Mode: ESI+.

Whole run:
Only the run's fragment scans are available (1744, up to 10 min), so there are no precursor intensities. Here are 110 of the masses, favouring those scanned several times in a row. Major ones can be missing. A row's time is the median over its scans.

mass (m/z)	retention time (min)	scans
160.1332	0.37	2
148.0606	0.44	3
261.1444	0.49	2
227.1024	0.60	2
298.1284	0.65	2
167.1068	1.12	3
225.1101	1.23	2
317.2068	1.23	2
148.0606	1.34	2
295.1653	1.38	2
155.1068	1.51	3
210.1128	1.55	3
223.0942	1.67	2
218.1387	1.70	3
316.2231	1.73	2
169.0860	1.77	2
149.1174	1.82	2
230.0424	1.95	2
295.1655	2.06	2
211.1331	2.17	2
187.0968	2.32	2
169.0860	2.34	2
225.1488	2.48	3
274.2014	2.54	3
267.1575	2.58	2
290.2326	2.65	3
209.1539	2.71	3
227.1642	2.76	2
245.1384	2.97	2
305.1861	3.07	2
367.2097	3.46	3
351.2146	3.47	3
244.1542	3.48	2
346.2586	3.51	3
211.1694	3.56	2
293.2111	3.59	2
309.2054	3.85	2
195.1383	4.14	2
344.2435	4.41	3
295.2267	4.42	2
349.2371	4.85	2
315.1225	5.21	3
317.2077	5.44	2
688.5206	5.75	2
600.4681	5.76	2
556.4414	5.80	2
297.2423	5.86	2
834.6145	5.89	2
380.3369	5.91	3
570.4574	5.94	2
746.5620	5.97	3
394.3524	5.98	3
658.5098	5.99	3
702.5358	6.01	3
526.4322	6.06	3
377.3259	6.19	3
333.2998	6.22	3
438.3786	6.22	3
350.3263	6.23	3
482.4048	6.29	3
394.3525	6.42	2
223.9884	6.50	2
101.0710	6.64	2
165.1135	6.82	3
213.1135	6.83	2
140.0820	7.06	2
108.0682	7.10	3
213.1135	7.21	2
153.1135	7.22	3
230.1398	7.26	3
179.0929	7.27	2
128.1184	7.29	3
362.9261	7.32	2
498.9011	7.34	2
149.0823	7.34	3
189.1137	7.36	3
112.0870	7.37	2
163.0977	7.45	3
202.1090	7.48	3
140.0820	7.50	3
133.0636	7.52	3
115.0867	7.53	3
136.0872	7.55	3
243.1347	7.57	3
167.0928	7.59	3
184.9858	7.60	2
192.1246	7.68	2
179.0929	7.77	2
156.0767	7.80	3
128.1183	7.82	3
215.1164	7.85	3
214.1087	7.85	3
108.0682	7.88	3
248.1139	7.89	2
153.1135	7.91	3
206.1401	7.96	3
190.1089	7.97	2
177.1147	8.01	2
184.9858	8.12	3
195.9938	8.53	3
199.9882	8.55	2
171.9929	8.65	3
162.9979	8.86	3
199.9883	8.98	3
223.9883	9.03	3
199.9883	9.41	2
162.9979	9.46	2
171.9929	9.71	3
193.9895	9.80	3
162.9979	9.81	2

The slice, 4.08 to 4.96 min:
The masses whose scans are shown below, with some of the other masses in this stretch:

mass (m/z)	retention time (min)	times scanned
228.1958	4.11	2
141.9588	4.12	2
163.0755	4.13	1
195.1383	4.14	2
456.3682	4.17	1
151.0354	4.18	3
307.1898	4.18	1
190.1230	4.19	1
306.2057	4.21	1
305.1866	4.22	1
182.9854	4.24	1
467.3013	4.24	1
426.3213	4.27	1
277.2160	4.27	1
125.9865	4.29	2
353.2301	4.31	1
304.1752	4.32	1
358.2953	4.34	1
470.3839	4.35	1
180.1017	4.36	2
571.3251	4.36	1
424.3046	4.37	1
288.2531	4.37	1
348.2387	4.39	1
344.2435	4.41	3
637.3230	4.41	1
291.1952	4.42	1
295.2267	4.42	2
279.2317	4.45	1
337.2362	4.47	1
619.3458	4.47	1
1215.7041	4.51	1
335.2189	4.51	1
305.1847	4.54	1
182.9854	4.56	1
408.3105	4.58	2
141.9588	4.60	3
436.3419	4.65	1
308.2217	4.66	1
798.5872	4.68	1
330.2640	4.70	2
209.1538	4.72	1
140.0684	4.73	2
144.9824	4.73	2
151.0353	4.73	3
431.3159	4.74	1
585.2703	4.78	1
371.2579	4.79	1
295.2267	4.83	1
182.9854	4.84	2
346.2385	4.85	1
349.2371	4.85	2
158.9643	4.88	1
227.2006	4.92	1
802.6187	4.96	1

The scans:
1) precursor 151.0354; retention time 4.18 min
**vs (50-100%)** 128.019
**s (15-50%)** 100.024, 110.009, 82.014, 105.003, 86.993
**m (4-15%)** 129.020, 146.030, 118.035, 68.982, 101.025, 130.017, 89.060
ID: Likely magnesium adduct ion: MgC5H7N2O2+.

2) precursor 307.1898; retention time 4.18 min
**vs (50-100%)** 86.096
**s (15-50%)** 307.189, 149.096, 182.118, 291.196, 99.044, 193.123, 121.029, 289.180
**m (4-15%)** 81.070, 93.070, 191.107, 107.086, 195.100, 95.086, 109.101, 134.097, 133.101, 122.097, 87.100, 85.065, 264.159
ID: Precursor loses H2O to 289.180. Fragments with one fitting formula: 149.096 C10H13O+, 134.097 C9H12N+, 133.101 C10H13+, 122.097 C8H12N+, 109.101 C8H13+, 107.086 C8H11+, 99.044 C5H7O2+, 95.086 C7H11+, 93.070 C7H9+, 86.096 C5H12N+, 85.065 C5H9O+, 81.070 C6H9+.

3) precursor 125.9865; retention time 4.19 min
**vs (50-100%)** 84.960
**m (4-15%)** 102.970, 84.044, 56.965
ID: Likely calcium adduct ion: CaC3H4NO2+.

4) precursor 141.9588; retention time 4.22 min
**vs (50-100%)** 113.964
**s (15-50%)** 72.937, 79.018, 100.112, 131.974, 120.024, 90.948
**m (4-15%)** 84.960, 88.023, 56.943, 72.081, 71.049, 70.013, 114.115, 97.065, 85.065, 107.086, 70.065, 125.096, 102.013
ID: Likely iron adduct ion: FeC3H4NO2+.

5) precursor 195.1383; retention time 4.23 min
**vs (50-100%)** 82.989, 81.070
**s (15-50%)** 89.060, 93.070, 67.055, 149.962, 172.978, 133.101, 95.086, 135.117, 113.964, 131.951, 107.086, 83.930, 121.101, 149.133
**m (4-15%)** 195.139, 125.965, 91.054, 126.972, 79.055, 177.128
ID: Composition C12H19O2+; not identified further.
Peak assignments: m/z 195.139 precursor; m/z 177.128 C12H17O+ (H2O lost); m/z 149.133 C11H17+ (CH2O2 lost); m/z 135.117 C10H15+ (C2H4O2 lost); m/z 133.101 C10H13+ (C2H6O2 lost); m/z 121.101 C9H13+ (C3H6O2 lost); m/z 107.086 C8H11+ (C4H8O2 lost); m/z 95.086 C7H11+; m/z 93.070 C7H9+; m/z 91.054 C7H7+; m/z 81.070 C6H9+; m/z 79.055 C6H7+; m/z 67.055 C5H7+

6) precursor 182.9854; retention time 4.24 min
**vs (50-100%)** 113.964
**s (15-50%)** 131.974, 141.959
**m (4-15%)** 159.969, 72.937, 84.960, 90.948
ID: Reads as inorganic or metal-containing ion.

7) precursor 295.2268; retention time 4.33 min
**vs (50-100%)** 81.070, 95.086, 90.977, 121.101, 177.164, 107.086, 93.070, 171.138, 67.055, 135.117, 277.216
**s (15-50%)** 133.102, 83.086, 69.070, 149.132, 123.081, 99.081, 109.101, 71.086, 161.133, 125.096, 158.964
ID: Likely formula C18H30O3 ([M+H]+, ion C18H31O3+).
Peak assignments: m/z 277.216 C18H29O2+ (H2O lost); m/z 177.164 C13H21+; m/z 171.138 C10H19O2+; m/z 161.133 C12H17+; m/z 149.132 C11H17+; m/z 135.117 C10H15+; m/z 133.102 C10H13+; m/z 125.096 C8H13O+; m/z 123.081 C8H11O+; m/z 121.101 C9H13+; m/z 109.101 C8H13+; m/z 107.086 C8H11+; m/z 99.081 C6H11O+; m/z 95.086 C7H11+; m/z 93.070 C7H9+; m/z 83.086 C6H11+; m/z 81.070 C6H9+; m/z 71.086 C5H11+; m/z 69.070 C5H9+; m/z 67.055 C5H7+

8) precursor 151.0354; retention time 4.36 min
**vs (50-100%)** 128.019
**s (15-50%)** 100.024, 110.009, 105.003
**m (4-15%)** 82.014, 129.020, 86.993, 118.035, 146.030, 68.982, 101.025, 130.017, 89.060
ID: Likely magnesium adduct ion: MgC5H7N2O2+.

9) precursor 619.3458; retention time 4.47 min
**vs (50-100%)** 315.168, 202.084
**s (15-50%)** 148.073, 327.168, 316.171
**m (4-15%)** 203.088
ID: Likely Stercobilinogen, CCC1C(=O)NC(Cc2[nH]c(Cc3[nH]c(CC4NC(=O)C(C)C4CC)c(C)c3CCC(=O)O)c(CCC(=O)O)c2C)C1C (C33H48N4O6, [M+Na]+).
Peak assignments: m/z 202.084 C10H13NNaO2+; m/z 148.073 C7H11NNaO+
Chance of each structure for C33H48N4O6 [M+Na]+: Stercobilinogen, CCC1C(=O)NC(Cc2[nH]c(Cc3[nH]c(CC4NC(=O)C(C)C4CC)c(C)c3CCC(=O)O)c(CCC(=O)O)c2C)C1C, p=0.77; something else, p=0.23

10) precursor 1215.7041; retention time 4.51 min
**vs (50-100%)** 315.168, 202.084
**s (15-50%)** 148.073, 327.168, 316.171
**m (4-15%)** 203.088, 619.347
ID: Elutes with scan 9, and together they fit one molecule, C33H48N4O6, as [M+Na]+ there and [2M+Na]+ here. The ion is then C66H96N8NaO12+.
Peak assignments: m/z 148.073 C7H11NNaO+

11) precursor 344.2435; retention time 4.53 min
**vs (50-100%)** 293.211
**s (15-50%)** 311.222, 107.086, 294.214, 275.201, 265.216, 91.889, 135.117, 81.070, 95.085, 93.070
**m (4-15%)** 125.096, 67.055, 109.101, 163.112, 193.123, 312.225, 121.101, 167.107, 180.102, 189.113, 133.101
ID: Tentative composition C18H34NO5+.

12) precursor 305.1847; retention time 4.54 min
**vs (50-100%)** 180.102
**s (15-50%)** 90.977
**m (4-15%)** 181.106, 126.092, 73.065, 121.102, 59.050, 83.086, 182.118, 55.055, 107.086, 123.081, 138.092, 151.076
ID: Fragments with one fitting formula: 126.092 C7H12NO+, 121.102 C9H13+, 83.086 C6H11+, 73.065 C4H9O+, 59.050 C3H7O+, 55.055 C4H7+.

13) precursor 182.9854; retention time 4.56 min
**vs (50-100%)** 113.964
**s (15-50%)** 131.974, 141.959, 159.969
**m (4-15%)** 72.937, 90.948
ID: Reads as inorganic or metal-containing ion.

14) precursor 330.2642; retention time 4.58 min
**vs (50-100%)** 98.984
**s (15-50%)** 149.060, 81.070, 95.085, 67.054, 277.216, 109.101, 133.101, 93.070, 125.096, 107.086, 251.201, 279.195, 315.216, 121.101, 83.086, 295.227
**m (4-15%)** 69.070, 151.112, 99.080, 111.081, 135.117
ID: Likely formula C18H32O4 ([M+NH4]+, ion C18H36NO4+).
Peak assignments: m/z 295.227 C18H31O3+ (H2O + NH3 lost); m/z 277.216 C18H29O2+ (2 H2O + NH3 lost); m/z 251.201 C16H27O2+; m/z 151.112 C10H15O+; m/z 149.060 C9H9O2+; m/z 135.117 C10H15+; m/z 133.101 C10H13+; m/z 125.096 C8H13O+; m/z 121.101 C9H13+; m/z 111.081 C7H11O+; m/z 109.101 C8H13+; m/z 107.086 C8H11+; m/z 99.080 C6H11O+; m/z 95.085 C7H11+; m/z 93.070 C7H9+; m/z 83.086 C6H11+; m/z 81.070 C6H9+; m/z 69.070 C5H9+; m/z 67.054 C5H7+

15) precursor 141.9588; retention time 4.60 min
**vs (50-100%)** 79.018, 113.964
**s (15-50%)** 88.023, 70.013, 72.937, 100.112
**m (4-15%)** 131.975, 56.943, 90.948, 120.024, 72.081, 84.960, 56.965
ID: Likely iron adduct ion: FeC3H4NO2+. A better scan would help confirm this.

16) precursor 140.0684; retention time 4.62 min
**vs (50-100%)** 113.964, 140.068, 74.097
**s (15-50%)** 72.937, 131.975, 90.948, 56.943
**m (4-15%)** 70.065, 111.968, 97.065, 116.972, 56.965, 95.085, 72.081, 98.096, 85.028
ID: Tentative composition C5H11NNaO2+. The call may need more than this one scan. Much of the strong signal is not assigned to this ion.

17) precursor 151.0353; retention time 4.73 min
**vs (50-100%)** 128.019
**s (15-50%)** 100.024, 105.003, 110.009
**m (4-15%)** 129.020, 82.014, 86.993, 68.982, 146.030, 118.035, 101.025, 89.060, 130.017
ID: Likely magnesium adduct ion: MgC5H7N2O2+.

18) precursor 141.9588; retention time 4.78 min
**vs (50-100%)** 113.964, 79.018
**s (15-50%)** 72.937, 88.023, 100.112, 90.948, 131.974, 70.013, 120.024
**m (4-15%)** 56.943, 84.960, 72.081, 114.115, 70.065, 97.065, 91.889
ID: Likely iron adduct ion: FeC3H4NO2+.

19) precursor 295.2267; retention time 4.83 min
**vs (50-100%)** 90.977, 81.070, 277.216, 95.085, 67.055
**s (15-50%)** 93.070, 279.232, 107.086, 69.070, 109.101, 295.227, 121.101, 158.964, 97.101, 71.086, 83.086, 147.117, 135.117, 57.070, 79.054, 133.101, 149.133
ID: Likely formula C18H30O3 ([M+H]+, ion C18H31O3+).
Peak assignments: m/z 295.227 precursor; m/z 277.216 C18H29O2+ (H2O lost); m/z 149.133 C11H17+; m/z 147.117 C11H15+; m/z 135.117 C10H15+; m/z 133.101 C10H13+; m/z 121.101 C9H13+; m/z 109.101 C8H13+; m/z 107.086 C8H11+; m/z 97.101 C7H13+; m/z 95.085 C7H11+; m/z 93.070 C7H9+; m/z 83.086 C6H11+; m/z 81.070 C6H9+; m/z 79.054 C6H7+; m/z 71.086 C5H11+; m/z 69.070 C5H9+; m/z 67.055 C5H7+; m/z 57.070 C4H9+

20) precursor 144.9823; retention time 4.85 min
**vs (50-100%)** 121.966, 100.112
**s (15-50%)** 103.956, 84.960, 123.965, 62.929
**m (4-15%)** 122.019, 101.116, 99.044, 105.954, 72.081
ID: Reads as inorganic or metal-containing ion. A better scan would help confirm this.

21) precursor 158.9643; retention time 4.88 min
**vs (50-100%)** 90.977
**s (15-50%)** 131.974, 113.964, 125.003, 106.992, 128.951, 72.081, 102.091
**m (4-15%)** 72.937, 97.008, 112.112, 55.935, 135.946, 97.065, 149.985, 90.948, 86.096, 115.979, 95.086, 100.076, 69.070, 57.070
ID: Reads as salt cluster ion. A better scan would help confirm this.

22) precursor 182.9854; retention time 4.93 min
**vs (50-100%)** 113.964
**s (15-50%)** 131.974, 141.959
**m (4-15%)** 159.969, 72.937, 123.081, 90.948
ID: Reads as inorganic or metal-containing ion.

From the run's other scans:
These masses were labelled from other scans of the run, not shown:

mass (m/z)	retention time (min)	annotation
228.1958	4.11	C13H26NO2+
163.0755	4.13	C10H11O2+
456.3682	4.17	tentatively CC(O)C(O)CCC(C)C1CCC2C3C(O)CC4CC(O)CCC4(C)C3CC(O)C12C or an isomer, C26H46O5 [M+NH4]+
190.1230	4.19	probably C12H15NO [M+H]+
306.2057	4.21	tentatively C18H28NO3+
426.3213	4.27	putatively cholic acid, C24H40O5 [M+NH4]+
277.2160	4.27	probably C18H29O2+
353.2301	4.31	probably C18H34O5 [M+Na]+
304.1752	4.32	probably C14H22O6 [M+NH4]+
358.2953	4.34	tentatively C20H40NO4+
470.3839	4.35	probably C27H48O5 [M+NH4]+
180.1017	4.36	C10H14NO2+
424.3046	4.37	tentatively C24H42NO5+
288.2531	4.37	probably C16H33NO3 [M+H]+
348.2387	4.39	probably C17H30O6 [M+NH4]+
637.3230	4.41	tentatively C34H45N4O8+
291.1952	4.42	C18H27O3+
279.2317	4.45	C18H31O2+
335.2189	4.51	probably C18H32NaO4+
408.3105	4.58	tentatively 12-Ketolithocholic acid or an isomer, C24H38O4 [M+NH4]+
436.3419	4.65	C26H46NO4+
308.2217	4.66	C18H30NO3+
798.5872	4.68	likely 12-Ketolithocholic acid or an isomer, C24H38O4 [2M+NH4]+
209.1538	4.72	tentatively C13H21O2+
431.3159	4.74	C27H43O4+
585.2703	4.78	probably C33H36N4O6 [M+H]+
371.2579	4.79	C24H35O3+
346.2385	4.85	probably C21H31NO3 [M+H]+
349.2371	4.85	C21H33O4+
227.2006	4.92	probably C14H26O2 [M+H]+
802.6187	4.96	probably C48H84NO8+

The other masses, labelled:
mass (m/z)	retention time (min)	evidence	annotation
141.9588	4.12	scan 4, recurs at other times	probably an iron adduct ion (perhaps background, or a peak's tail)
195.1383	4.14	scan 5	C12H19O2+
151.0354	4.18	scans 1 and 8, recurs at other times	probably a magnesium adduct ion (perhaps background, or a peak's tail)
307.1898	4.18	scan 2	unassigned
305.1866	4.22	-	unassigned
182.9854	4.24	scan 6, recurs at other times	probably an inorganic or metal-containing ion (perhaps background, or a peak's tail)
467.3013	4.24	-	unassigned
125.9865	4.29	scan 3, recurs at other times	probably a calcium adduct ion (perhaps background, or a peak's tail)
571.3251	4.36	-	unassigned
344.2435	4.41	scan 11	tentatively C18H34NO5+
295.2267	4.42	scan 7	probably C18H30O3 [M+H]+
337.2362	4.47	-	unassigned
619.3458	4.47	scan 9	likely Stercobilinogen, C33H48N4O6 [M+Na]+
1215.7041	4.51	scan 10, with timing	probably [2M+Na]+ of the molecule that gives 619.3458 (likely Stercobilinogen)
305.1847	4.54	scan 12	unassigned
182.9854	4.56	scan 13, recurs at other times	probably an inorganic or metal-containing ion (perhaps background, or a peak's tail)
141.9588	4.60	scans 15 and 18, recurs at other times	probably an iron adduct ion (perhaps background, or a peak's tail)
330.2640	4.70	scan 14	probably C18H32O4 [M+NH4]+
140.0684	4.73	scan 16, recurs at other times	tentatively C5H11NNaO2+ (the spectrum may be mixed) (perhaps background, or a peak's tail)
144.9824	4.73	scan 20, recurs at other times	probably an inorganic or metal-containing ion (perhaps background, or a peak's tail)
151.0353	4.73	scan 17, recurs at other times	probably a magnesium adduct ion (perhaps background, or a peak's tail)
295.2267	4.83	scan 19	probably C18H30O3 [M+H]+
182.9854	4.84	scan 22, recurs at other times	probably an inorganic or metal-containing ion (perhaps background, or a peak's tail)
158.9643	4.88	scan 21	probably a salt cluster ion

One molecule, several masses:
- At 4.47 min, 2 masses probably come from one molecule, likely Stercobilinogen (C33H48N4O6): 619.3458 [M+Na]+ and 1215.7041 [2M+Na]+.